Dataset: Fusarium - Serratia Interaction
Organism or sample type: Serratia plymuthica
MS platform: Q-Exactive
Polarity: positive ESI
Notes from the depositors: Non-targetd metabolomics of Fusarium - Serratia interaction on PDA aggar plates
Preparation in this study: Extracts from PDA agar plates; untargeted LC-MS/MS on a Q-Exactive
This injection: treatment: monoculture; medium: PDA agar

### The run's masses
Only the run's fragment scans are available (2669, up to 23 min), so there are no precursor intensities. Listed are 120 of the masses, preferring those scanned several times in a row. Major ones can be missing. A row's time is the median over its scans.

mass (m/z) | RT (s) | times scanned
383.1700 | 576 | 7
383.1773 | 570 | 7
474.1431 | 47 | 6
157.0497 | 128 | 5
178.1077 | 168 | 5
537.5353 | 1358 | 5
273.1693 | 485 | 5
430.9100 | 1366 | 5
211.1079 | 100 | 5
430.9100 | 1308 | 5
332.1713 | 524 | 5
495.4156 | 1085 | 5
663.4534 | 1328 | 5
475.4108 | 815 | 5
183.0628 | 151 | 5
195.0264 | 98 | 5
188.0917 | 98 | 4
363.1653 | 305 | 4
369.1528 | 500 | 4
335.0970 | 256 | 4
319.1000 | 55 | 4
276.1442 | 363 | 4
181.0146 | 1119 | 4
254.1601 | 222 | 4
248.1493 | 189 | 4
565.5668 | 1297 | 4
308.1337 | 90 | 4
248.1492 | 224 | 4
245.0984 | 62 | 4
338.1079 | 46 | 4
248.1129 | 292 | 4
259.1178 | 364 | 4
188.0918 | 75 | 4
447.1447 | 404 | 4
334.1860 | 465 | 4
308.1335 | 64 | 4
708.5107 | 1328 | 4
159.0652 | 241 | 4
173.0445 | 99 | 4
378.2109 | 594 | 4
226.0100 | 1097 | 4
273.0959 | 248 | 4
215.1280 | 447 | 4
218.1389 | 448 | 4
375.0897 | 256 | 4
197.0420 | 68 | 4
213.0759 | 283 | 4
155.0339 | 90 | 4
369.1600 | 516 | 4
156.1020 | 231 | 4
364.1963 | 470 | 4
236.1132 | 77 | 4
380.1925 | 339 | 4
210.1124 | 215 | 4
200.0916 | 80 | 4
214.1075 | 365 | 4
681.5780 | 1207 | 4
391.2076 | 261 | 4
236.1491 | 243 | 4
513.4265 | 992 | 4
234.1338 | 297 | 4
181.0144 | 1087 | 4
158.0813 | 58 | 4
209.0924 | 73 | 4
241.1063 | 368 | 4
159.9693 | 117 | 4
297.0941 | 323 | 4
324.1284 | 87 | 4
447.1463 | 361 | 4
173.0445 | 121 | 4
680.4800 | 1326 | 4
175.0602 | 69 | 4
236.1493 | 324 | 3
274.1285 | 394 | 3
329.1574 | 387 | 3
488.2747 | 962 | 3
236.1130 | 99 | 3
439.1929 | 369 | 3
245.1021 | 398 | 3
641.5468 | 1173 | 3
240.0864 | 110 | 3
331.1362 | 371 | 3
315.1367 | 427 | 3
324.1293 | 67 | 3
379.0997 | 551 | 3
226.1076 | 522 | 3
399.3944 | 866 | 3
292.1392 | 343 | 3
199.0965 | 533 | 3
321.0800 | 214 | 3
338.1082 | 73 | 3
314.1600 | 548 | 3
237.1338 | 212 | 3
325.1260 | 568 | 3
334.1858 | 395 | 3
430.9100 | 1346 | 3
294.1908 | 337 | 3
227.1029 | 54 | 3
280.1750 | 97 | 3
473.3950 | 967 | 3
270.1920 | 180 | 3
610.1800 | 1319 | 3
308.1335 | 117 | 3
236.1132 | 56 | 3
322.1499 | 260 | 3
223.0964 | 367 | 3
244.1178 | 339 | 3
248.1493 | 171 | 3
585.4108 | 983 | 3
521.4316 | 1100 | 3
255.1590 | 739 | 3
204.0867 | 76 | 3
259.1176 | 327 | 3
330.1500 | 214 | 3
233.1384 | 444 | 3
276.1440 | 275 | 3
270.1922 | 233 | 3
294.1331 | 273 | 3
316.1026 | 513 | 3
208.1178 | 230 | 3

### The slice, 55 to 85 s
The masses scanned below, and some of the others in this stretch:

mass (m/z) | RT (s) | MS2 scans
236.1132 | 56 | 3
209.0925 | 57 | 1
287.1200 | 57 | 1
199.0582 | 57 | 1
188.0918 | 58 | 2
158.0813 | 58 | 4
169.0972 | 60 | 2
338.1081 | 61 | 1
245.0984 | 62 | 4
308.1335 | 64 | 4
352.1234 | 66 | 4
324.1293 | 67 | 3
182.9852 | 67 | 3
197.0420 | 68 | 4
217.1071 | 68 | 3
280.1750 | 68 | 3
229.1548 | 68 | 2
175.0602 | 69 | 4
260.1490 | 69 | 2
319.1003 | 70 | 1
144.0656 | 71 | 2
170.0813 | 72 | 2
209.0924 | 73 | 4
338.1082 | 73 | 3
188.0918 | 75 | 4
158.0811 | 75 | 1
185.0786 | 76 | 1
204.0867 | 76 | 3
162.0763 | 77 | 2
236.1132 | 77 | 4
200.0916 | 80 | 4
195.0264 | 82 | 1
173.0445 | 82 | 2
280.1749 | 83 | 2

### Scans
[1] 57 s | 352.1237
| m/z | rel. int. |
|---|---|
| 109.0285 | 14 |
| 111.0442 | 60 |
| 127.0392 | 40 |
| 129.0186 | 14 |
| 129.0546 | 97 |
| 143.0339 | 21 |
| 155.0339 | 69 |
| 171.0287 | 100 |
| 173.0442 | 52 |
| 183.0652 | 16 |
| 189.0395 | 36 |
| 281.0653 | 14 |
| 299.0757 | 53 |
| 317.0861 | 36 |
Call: Ion formula C13H22NO10+; adduct and structure open.
Peak assignments:
109.0285 C6H5O2+
111.0442 C6H7O2+
127.0392 C6H7O3+
129.0186 C5H5O4+
129.0546 C6H9O3+
143.0339 C6H7O4+
155.0339 C7H7O4+
171.0287 C7H7O5+
173.0442 C7H9O5+
183.0652 C9H11O4+
189.0395 C7H9O6+
281.0653 C13H13O7+
299.0757 C13H15O8+ loss of 2 H2O + NH3
317.0861 C13H17O9+ loss of H2O + NH3

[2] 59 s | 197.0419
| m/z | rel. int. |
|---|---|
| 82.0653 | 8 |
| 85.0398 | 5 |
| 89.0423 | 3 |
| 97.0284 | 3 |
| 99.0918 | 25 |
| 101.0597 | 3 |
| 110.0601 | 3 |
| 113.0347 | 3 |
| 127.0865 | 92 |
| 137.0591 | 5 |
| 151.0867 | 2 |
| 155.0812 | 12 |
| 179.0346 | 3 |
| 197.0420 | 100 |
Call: Ion formula C7H10NaO5+; adduct and structure open. This ion alone may not settle the call.

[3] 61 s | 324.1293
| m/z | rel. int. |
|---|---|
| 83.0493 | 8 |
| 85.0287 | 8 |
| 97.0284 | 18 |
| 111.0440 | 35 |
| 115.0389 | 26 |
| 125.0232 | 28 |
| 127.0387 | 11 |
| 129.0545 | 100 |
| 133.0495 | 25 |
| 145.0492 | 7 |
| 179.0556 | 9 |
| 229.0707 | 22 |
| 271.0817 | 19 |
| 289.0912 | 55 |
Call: Ion C12H22NO9+, likely [M+NH4]+ of C12H18O9; structure open.
Peak assignments:
83.0493 C5H7O+
85.0287 C4H5O2+
97.0284 C5H5O2+
111.0440 C6H7O2+
115.0389 C5H7O3+
125.0232 C6H5O3+
127.0387 C6H7O3+
129.0545 C6H9O3+
133.0495 C5H9O4+
145.0492 C6H9O4+
179.0556 C6H11O6+
229.0707 C10H13O6+
271.0817 C12H15O7+ loss of 2 H2O + NH3
289.0912 C12H17O8+ loss of H2O + NH3

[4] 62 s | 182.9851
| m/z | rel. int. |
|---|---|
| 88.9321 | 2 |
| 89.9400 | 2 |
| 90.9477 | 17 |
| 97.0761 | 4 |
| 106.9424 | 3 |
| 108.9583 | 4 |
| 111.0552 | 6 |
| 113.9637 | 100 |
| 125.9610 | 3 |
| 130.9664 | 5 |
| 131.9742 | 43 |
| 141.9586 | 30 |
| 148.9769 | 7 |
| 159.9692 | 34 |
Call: Likely inorganic or metal-containing ion.

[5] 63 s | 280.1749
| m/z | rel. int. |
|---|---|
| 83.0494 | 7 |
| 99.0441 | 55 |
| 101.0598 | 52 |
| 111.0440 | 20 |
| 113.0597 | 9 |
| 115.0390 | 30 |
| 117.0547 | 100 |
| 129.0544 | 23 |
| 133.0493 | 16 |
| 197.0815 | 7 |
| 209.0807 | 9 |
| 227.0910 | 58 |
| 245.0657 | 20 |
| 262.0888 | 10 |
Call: Small ions: 117.0547 C5H9O3+, 101.0598 C5H9O2+, 83.0494 C5H7O+.

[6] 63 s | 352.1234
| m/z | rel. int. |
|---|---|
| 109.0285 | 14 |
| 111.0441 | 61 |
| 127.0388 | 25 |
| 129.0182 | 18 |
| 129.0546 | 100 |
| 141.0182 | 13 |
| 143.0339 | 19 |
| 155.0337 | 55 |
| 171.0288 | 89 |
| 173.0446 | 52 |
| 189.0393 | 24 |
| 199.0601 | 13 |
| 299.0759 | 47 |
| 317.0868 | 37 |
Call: Ion formula C13H22NO10+; adduct and structure open.
Peak assignments:
109.0285 C6H5O2+
111.0441 C6H7O2+
127.0388 C6H7O3+
129.0182 C5H5O4+
129.0546 C6H9O3+
141.0182 C6H5O4+
143.0339 C6H7O4+
155.0337 C7H7O4+
171.0288 C7H7O5+
173.0446 C7H9O5+
189.0393 C7H9O6+
199.0601 C9H11O5+
299.0759 C13H15O8+ loss of 2 H2O + NH3
317.0868 C13H17O9+ loss of H2O + NH3

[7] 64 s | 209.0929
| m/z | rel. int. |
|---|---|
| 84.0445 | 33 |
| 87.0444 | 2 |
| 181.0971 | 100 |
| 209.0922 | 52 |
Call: [M+H-H2O]+ of C10H14N2O4; a weak lead is Cyclo(Pro-Glu), O=C(O)CCC1NC(=O)C2CCCN2C1=O or something close to it. Class: Carboxylic acids and derivatives.
Peak assignments:
84.0445 C4H6NO+
181.0971 C9H13N2O2+ loss of CO
209.0922 precursor

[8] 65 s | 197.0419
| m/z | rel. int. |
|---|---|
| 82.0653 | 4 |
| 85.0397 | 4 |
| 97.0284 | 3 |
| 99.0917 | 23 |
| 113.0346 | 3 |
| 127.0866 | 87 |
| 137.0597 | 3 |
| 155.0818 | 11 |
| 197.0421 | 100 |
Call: Ion formula C7H10NaO5+; adduct and structure open. This ion alone may not settle the call.

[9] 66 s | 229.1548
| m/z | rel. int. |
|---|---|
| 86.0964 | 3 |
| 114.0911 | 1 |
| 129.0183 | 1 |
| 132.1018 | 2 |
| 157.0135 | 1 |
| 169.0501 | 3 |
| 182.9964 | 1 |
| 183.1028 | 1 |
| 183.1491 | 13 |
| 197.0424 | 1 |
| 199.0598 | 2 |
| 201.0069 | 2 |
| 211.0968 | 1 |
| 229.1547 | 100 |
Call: Ion formula C11H21N2O3+; adduct and structure open. This ion alone may not settle the call.
Peak assignments:
86.0964 C5H12N+
114.0911 C6H12NO+
132.1018 C6H14NO2+ loss of C5H7NO
183.1491 C10H19N2O+ loss of CH2O2
229.1547 precursor

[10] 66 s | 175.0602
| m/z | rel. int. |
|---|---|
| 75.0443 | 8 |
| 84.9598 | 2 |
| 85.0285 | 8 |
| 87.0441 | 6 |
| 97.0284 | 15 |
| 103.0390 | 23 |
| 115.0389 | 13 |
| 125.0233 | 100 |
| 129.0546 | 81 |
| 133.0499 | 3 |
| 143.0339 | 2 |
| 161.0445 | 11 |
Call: Ion formula C7H11O5+; adduct and structure open.
Peak assignments:
75.0443 C3H7O2+
85.0285 C4H5O2+ loss of C3H6O3
87.0441 C4H7O2+ loss of C3H4O3
97.0284 C5H5O2+ loss of C2H6O3
103.0390 C4H7O3+ loss of C3H4O2
115.0389 C5H7O3+ loss of C2H4O2
125.0233 C6H5O3+
129.0546 C6H9O3+ loss of CH2O2
161.0445 C6H9O5+ loss of CH2

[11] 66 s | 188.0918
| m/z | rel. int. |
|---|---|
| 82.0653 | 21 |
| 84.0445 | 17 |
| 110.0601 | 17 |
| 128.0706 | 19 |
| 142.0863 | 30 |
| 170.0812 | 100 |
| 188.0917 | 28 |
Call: Ion C8H14NO4+, likely [M+H]+ of C8H13NO4; structure open.
Peak assignments:
82.0653 C5H8N+
84.0445 C4H6NO+
110.0601 C6H8NO+ loss of C2H6O3
128.0706 C6H10NO2+ loss of C2H4O2
142.0863 C7H12NO2+ loss of CH2O2
170.0812 C8H12NO3+ loss of H2O
188.0917 precursor

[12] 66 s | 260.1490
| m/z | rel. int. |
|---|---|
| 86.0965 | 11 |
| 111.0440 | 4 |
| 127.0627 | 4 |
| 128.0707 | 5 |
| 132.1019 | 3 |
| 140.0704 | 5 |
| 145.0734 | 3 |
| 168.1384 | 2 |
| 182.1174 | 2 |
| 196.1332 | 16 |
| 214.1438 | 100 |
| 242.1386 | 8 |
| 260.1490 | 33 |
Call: Ion C12H22NO5+, likely [M+H]+ of C12H21NO5; structure open. Class: Carboxylic acids and derivatives.
Peak assignments:
86.0965 C5H12N+
128.0707 C6H10NO2+
140.0704 C7H10NO2+
196.1332 C11H18NO2+ loss of CH2O2 + H2O
214.1438 C11H20NO3+ loss of CH2O2
242.1386 C12H20NO4+ loss of H2O
260.1490 precursor

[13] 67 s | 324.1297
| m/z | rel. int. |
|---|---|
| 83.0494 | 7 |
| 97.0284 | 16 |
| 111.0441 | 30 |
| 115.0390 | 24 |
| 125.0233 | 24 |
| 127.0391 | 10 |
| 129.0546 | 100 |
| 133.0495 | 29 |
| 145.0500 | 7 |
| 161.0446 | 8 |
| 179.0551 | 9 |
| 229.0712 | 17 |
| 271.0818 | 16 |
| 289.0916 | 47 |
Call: Ion C12H22NO9+, likely [M+NH4]+ of C12H18O9; structure open.
Peak assignments:
83.0494 C5H7O+
97.0284 C5H5O2+
111.0441 C6H7O2+
115.0390 C5H7O3+
125.0233 C6H5O3+
127.0391 C6H7O3+
129.0546 C6H9O3+
133.0495 C5H9O4+
145.0500 C6H9O4+
161.0446 C6H9O5+
179.0551 C6H11O6+
229.0712 C10H13O6+
271.0818 C12H15O7+ loss of 2 H2O + NH3
289.0916 C12H17O8+ loss of H2O + NH3

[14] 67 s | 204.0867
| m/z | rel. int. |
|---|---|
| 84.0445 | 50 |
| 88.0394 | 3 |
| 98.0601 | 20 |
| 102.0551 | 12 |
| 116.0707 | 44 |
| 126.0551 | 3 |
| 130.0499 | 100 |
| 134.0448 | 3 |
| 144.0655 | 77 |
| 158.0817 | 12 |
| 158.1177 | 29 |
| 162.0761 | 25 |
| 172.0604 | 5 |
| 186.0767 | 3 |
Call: Ion C8H14NO5+, likely [M+H]+ of C8H13NO5; structure open. Class: Carboxylic acids and derivatives.
Peak assignments:
84.0445 C4H6NO+
98.0601 C5H8NO+
102.0551 C4H8NO2+
116.0707 C5H10NO2+ loss of C3H4O3
130.0499 C5H8NO3+ loss of C3H6O2
144.0655 C6H10NO3+ loss of C2H4O2
158.0817 C7H12NO3+ loss of CH2O2
162.0761 C6H12NO4+ loss of C2H2O
172.0604 C7H10NO4+ loss of CH4O

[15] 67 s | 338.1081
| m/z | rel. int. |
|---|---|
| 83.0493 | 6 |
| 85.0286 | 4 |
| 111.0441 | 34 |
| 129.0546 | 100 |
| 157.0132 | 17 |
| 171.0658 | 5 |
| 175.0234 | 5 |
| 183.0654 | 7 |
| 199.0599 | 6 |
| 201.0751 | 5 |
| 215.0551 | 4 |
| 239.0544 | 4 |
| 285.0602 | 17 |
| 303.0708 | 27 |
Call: Ion formula C12H20NO10+; adduct and structure open.
Peak assignments:
83.0493 C5H7O+
111.0441 C6H7O2+
129.0546 C6H9O3+
157.0132 C6H5O5+
171.0658 C8H11O4+
175.0234 C6H7O6+
183.0654 C9H11O4+
199.0599 C9H11O5+
201.0751 C9H13O5+
285.0602 C12H13O8+ loss of 2 H2O + NH3
303.0708 C12H15O9+ loss of H2O + NH3

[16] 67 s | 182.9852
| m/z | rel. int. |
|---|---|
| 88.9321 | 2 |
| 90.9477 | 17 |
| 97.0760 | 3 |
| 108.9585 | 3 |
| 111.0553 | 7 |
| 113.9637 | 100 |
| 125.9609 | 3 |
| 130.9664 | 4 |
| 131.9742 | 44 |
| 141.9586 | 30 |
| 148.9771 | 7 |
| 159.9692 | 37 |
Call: Likely inorganic or metal-containing ion.

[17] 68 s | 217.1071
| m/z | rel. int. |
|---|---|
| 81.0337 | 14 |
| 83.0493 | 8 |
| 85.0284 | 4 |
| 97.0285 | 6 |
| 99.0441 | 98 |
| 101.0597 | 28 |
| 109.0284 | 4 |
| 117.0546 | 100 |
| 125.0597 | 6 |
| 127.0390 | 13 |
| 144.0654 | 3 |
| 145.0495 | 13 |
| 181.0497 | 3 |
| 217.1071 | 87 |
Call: Ion formula C10H17O5+; adduct and structure open.
Peak assignments:
81.0337 C5H5O+
83.0493 C5H7O+
97.0285 C5H5O2+
99.0441 C5H7O2+
101.0597 C5H9O2+
117.0546 C5H9O3+
125.0597 C7H9O2+ loss of C3H8O3
127.0390 C6H7O3+ loss of C4H10O2
145.0495 C6H9O4+ loss of C4H8O
217.1071 precursor

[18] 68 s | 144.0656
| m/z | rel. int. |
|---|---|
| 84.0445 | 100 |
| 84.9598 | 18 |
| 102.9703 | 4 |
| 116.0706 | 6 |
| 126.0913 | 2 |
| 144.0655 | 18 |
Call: Ion formula C6H10NO3+; adduct and structure open. Class: Carboxylic acids and derivatives.
Peak assignments:
84.0445 C4H6NO+ loss of C2H4O2
116.0706 C5H10NO2+ loss of CO
144.0655 precursor
Chance of each structure:
19% Methyl L-pyroglutamate, COC(=O)C1CCC(O)=N1 as [M+H]+
5% Glutamic acid gamma methyl ester, COC(=O)CCC(N)C(=O)O as [M+H-H2O]+
4% methyl glutamate, COC(=O)C(N)CCC(=O)O as [M+H-H2O]+
72% something else

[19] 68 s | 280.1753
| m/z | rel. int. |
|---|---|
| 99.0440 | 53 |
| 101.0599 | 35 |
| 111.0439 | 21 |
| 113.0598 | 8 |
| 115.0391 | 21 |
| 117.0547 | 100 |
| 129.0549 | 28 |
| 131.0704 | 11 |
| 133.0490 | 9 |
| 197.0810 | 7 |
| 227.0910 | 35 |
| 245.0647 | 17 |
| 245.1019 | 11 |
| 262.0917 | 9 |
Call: Ranked ion formulas (unconfirmed): C12H26NO6+, score 0.56. The first would be C12H22O6 as [M+NH4]+. If C12H26NO6+: peaks explained: 133.0490 C5H9O4+, 131.0704 C6H11O3+, 129.0549 C6H9O3+, 117.0547 C5H9O3+, 115.0391 C5H7O3+, 113.0598 C6H9O2+, 111.0439 C6H7O2+, 101.0599 C5H9O2+, 99.0440 C5H7O2+.

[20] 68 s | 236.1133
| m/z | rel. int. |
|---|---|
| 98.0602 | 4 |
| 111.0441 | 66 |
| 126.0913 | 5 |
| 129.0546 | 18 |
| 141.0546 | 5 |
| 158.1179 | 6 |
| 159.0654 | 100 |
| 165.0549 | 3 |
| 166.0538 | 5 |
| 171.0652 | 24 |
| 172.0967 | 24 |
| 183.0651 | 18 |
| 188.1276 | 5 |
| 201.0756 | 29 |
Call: Ion formula C9H18NO6+; adduct and structure open.
Peak assignments:
111.0441 C6H7O2+
129.0546 C6H9O3+
141.0546 C7H9O3+
158.1179 C8H16NO2+ loss of CH2O4
159.0654 C7H11O4+ loss of C2H7NO2
171.0652 C8H11O4+
172.0967 C8H14NO3+ loss of CH2O2 + H2O
183.0651 C9H11O4+ loss of 2 H2O + NH3
201.0756 C9H13O5+ loss of H2O + NH3

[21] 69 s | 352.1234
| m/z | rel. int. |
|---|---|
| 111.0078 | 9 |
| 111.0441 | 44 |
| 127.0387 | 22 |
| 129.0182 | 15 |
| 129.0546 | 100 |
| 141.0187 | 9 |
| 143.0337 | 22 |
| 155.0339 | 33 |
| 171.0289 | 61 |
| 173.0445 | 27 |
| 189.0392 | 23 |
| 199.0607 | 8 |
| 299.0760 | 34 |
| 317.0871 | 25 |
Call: Ion formula C13H22NO10+; adduct and structure open.
Peak assignments:
111.0078 C5H3O3+
111.0441 C6H7O2+
127.0387 C6H7O3+
129.0182 C5H5O4+
129.0546 C6H9O3+
141.0187 C6H5O4+
143.0337 C6H7O4+
155.0339 C7H7O4+
171.0289 C7H7O5+
173.0445 C7H9O5+
189.0392 C7H9O6+
199.0607 C9H11O5+
299.0760 C13H15O8+ loss of 2 H2O + NH3
317.0871 C13H17O9+ loss of H2O + NH3

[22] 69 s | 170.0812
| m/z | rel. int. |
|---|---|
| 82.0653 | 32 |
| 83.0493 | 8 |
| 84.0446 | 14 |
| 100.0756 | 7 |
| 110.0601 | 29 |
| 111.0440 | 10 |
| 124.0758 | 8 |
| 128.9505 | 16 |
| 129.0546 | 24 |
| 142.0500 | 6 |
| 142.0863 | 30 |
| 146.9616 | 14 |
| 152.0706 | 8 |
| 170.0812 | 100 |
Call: Ion formula C8H12NO3+; adduct and structure open.
Peak assignments:
82.0653 C5H8N+ loss of C3H4O3
83.0493 C5H7O+ loss of C3H5NO2
84.0446 C4H6NO+ loss of C4H6O2
100.0756 C5H10NO+ loss of C3H2O2
110.0601 C6H8NO+ loss of C2H4O2
111.0440 C6H7O2+ loss of C2H5NO
124.0758 C7H10NO+ loss of CH2O2
129.0546 C6H9O3+ loss of C2H3N
142.0500 C6H8NO3+ loss of C2H4
142.0863 C7H12NO2+ loss of CO
152.0706 C8H10NO2+ loss of H2O
170.0812 precursor

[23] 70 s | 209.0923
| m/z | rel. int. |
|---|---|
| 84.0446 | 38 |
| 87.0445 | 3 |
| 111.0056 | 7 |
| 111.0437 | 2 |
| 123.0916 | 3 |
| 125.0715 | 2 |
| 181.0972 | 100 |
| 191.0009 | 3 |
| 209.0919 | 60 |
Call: Ion C10H13N2O3+, likely [M+H-H2O]+ of C10H14N2O4; structure open. This scan alone may not settle the call.
Peak assignments:
84.0446 C4H6NO+
181.0972 C9H13N2O2+ loss of CO
209.0919 precursor
Chance of each structure:
46% Cyclo(Pro-Glu), O=C(O)CCC1NC(=O)C2CCCN2C1=O as [M+H-H2O]+
5% 1,7-diazatricyclo[7.3.0.03,7]dodecane-2,6,8-trione, O=C1C2CCC(=O)N2C(=O)C2CCCN12 as [M+H]+
49% something else

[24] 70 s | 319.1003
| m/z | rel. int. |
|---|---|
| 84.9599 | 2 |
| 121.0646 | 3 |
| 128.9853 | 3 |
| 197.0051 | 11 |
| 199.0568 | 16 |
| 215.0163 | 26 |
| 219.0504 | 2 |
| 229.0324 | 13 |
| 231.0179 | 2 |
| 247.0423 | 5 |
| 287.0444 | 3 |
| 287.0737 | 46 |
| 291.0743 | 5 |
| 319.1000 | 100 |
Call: Ion C11H20NaO9+, likely [M+Na]+ of C11H20O9; structure open.
Peak assignments:
121.0646 C8H9O+
199.0568 C7H12NaO5+
215.0163 C6H8NaO7+
219.0504 C8H11O7+
229.0324 C7H10NaO7+ loss of C4H10O2
247.0423 C7H12NaO8+ loss of C4H8O
287.0737 C10H16NaO8+ loss of CH4O
319.1000 precursor

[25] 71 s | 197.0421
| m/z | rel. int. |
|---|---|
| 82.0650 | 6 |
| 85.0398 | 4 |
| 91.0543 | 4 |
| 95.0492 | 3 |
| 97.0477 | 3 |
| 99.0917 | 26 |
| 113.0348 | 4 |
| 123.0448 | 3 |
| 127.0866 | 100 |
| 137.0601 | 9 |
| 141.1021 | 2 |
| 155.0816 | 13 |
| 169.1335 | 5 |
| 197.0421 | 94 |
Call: Ion formula C7H10NaO5+; adduct and structure open. This ion alone may not settle the call.

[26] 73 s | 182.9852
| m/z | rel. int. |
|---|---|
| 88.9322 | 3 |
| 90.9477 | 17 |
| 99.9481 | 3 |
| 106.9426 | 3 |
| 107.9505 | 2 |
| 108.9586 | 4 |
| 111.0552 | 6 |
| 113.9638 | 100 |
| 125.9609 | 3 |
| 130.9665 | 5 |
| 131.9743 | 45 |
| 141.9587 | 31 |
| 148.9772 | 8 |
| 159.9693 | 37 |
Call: Likely inorganic or metal-containing ion.

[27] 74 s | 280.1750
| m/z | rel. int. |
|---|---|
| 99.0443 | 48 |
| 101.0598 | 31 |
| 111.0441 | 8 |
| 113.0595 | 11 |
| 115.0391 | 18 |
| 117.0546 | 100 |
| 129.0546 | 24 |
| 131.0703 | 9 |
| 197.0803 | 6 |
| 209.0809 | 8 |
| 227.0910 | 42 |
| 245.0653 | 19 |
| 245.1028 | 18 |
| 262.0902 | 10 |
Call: Small ions: 131.0703 C6H11O3+, 117.0546 C5H9O3+, 101.0598 C5H9O2+.

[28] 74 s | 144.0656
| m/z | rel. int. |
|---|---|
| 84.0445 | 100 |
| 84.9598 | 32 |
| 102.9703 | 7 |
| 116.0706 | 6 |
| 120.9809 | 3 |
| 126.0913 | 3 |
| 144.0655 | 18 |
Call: Ion formula C6H10NO3+; adduct and structure open. This scan alone may not settle the call.
Peak assignments:
84.0445 C4H6NO+ loss of C2H4O2
116.0706 C5H10NO2+ loss of CO
144.0655 precursor
Chance of each structure:
33% Methyl L-pyroglutamate, COC(=O)C1CCC(O)=N1 as [M+H]+
4% Glutamic acid gamma methyl ester, COC(=O)CCC(N)C(=O)O as [M+H-H2O]+
3% methyl glutamate, COC(=O)C(N)CCC(=O)O as [M+H-H2O]+
60% something else

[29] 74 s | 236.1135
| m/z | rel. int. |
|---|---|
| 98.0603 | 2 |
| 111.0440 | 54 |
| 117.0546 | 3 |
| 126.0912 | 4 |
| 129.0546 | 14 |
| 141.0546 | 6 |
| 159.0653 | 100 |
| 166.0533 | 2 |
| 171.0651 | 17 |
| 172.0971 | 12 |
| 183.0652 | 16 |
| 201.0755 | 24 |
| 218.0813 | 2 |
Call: Likely triacetin, CC(=O)OCC(COC(C)=O)OC(C)=O (C9H14O6, [M+NH4]+).
Peak assignments:
111.0440 C6H7O2+
129.0546 C6H9O3+
141.0546 C7H9O3+
159.0653 C7H11O4+ loss of C2H7NO2
171.0651 C8H11O4+
172.0971 C8H14NO3+ loss of CH2O2 + H2O
183.0652 C9H11O4+ loss of 2 H2O + NH3
201.0755 C9H13O5+ loss of H2O + NH3
Chance of each structure for C9H14O6 [M+NH4]+:
74% triacetin, CC(=O)OCC(COC(C)=O)OC(C)=O
4% 1,1-diacetyloxypropan-2-yl acetate, CC(=O)OC(C)C(OC(C)=O)OC(C)=O
22% something else

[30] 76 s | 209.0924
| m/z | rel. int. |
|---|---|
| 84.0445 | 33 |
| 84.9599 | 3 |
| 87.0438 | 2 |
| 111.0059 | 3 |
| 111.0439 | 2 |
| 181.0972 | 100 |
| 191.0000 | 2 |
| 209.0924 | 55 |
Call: Ion C10H13N2O3+, likely [M+H-H2O]+ of C10H14N2O4; structure open. This scan alone may not settle the call.
Peak assignments:
84.0445 C4H6NO+
181.0972 C9H13N2O2+ loss of CO
209.0924 precursor
Chance of each structure:
41% Cyclo(Pro-Glu), O=C(O)CCC1NC(=O)C2CCCN2C1=O as [M+H-H2O]+
4% 1,7-diazatricyclo[7.3.0.03,7]dodecane-2,6,8-trione, O=C1C2CCC(=O)N2C(=O)C2CCCN12 as [M+H]+
55% something else

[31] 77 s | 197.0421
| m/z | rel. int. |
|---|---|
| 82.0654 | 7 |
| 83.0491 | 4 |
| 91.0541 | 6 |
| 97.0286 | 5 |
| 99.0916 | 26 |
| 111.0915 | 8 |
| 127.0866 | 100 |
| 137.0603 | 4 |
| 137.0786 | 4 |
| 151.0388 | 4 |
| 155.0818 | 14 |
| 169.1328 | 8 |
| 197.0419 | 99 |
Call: Ion formula C7H10NaO5+; adduct and structure open. This ion alone may not settle the call.

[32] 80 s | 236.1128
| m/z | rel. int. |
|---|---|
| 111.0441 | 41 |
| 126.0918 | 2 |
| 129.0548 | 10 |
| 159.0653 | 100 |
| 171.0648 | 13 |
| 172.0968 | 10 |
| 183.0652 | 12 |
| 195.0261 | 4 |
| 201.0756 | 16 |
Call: Likely triacetin, CC(=O)OCC(COC(C)=O)OC(C)=O (C9H14O6, [M+NH4]+).
Peak assignments:
111.0441 C6H7O2+
129.0548 C6H9O3+
159.0653 C7H11O4+ loss of C2H7NO2
171.0648 C8H11O4+
172.0968 C8H14NO3+ loss of CH2O2 + H2O
183.0652 C9H11O4+ loss of 2 H2O + NH3
201.0756 C9H13O5+ loss of H2O + NH3
Chance of each structure for C9H14O6 [M+NH4]+:
75% triacetin, CC(=O)OCC(COC(C)=O)OC(C)=O
4% 1,1-diacetyloxypropan-2-yl acetate, CC(=O)OC(C)C(OC(C)=O)OC(C)=O
21% something else

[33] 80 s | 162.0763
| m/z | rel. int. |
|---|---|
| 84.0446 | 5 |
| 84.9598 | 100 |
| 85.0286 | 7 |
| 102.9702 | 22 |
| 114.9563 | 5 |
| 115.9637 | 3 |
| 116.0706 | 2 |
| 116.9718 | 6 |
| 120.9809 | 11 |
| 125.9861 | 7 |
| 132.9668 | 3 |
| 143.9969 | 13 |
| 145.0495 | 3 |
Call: Best ion formula, uncertain: C6H12NO4+. Some main peaks are unassigned, so the spectrum may be mixed.

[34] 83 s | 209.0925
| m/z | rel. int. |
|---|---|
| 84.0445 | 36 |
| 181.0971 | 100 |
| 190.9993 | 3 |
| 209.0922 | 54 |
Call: Best ion formula, uncertain: C10H13N2O3+. This ion alone may not settle the call.
Peak assignments:
84.0445 C4H6NO+
181.0971 C9H13N2O2+ loss of CO
209.0922 precursor

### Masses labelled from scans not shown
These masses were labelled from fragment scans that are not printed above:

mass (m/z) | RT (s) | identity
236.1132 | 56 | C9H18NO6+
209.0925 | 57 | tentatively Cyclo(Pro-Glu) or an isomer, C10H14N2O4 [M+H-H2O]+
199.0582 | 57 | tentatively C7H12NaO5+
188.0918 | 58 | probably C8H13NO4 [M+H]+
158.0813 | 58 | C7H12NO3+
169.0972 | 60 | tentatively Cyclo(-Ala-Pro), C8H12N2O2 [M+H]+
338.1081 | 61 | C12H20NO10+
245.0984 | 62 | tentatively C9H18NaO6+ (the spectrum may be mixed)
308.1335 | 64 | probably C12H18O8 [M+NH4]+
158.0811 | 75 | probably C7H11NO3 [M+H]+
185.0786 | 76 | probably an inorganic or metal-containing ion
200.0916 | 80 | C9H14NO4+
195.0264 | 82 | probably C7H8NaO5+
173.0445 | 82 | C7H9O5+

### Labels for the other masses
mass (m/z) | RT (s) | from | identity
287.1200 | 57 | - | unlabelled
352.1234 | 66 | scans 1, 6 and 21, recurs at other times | C13H22NO10+ (perhaps background, or a peak's tail)
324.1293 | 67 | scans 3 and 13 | probably C12H18O9 [M+NH4]+
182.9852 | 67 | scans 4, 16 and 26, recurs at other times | probably an inorganic or metal-containing ion (perhaps background, or a peak's tail)
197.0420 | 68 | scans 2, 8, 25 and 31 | probably C7H10NaO5+
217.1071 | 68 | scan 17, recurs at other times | C10H17O5+ (perhaps background, or a peak's tail)
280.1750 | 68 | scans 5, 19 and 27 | unlabelled
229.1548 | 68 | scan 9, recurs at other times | probably C11H21N2O3+ (perhaps background, or a peak's tail)
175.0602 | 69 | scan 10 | C7H11O5+
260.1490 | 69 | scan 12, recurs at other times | probably C12H21NO5 [M+H]+ (perhaps background, or a peak's tail)
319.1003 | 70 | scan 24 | probably C11H20O9 [M+Na]+
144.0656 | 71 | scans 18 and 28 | C6H10NO3+
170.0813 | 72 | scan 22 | C8H12NO3+
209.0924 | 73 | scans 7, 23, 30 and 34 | tentatively Cyclo(Pro-Glu) or an isomer, C10H14N2O4 [M+H-H2O]+
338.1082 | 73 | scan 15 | C12H20NO10+
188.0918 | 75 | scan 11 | probably C8H13NO4 [M+H]+
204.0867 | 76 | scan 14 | probably C8H13NO5 [M+H]+
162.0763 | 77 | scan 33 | tentatively C6H12NO4+ (the spectrum may be mixed)
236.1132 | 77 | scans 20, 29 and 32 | likely triacetin, C9H14O6 [M+NH4]+
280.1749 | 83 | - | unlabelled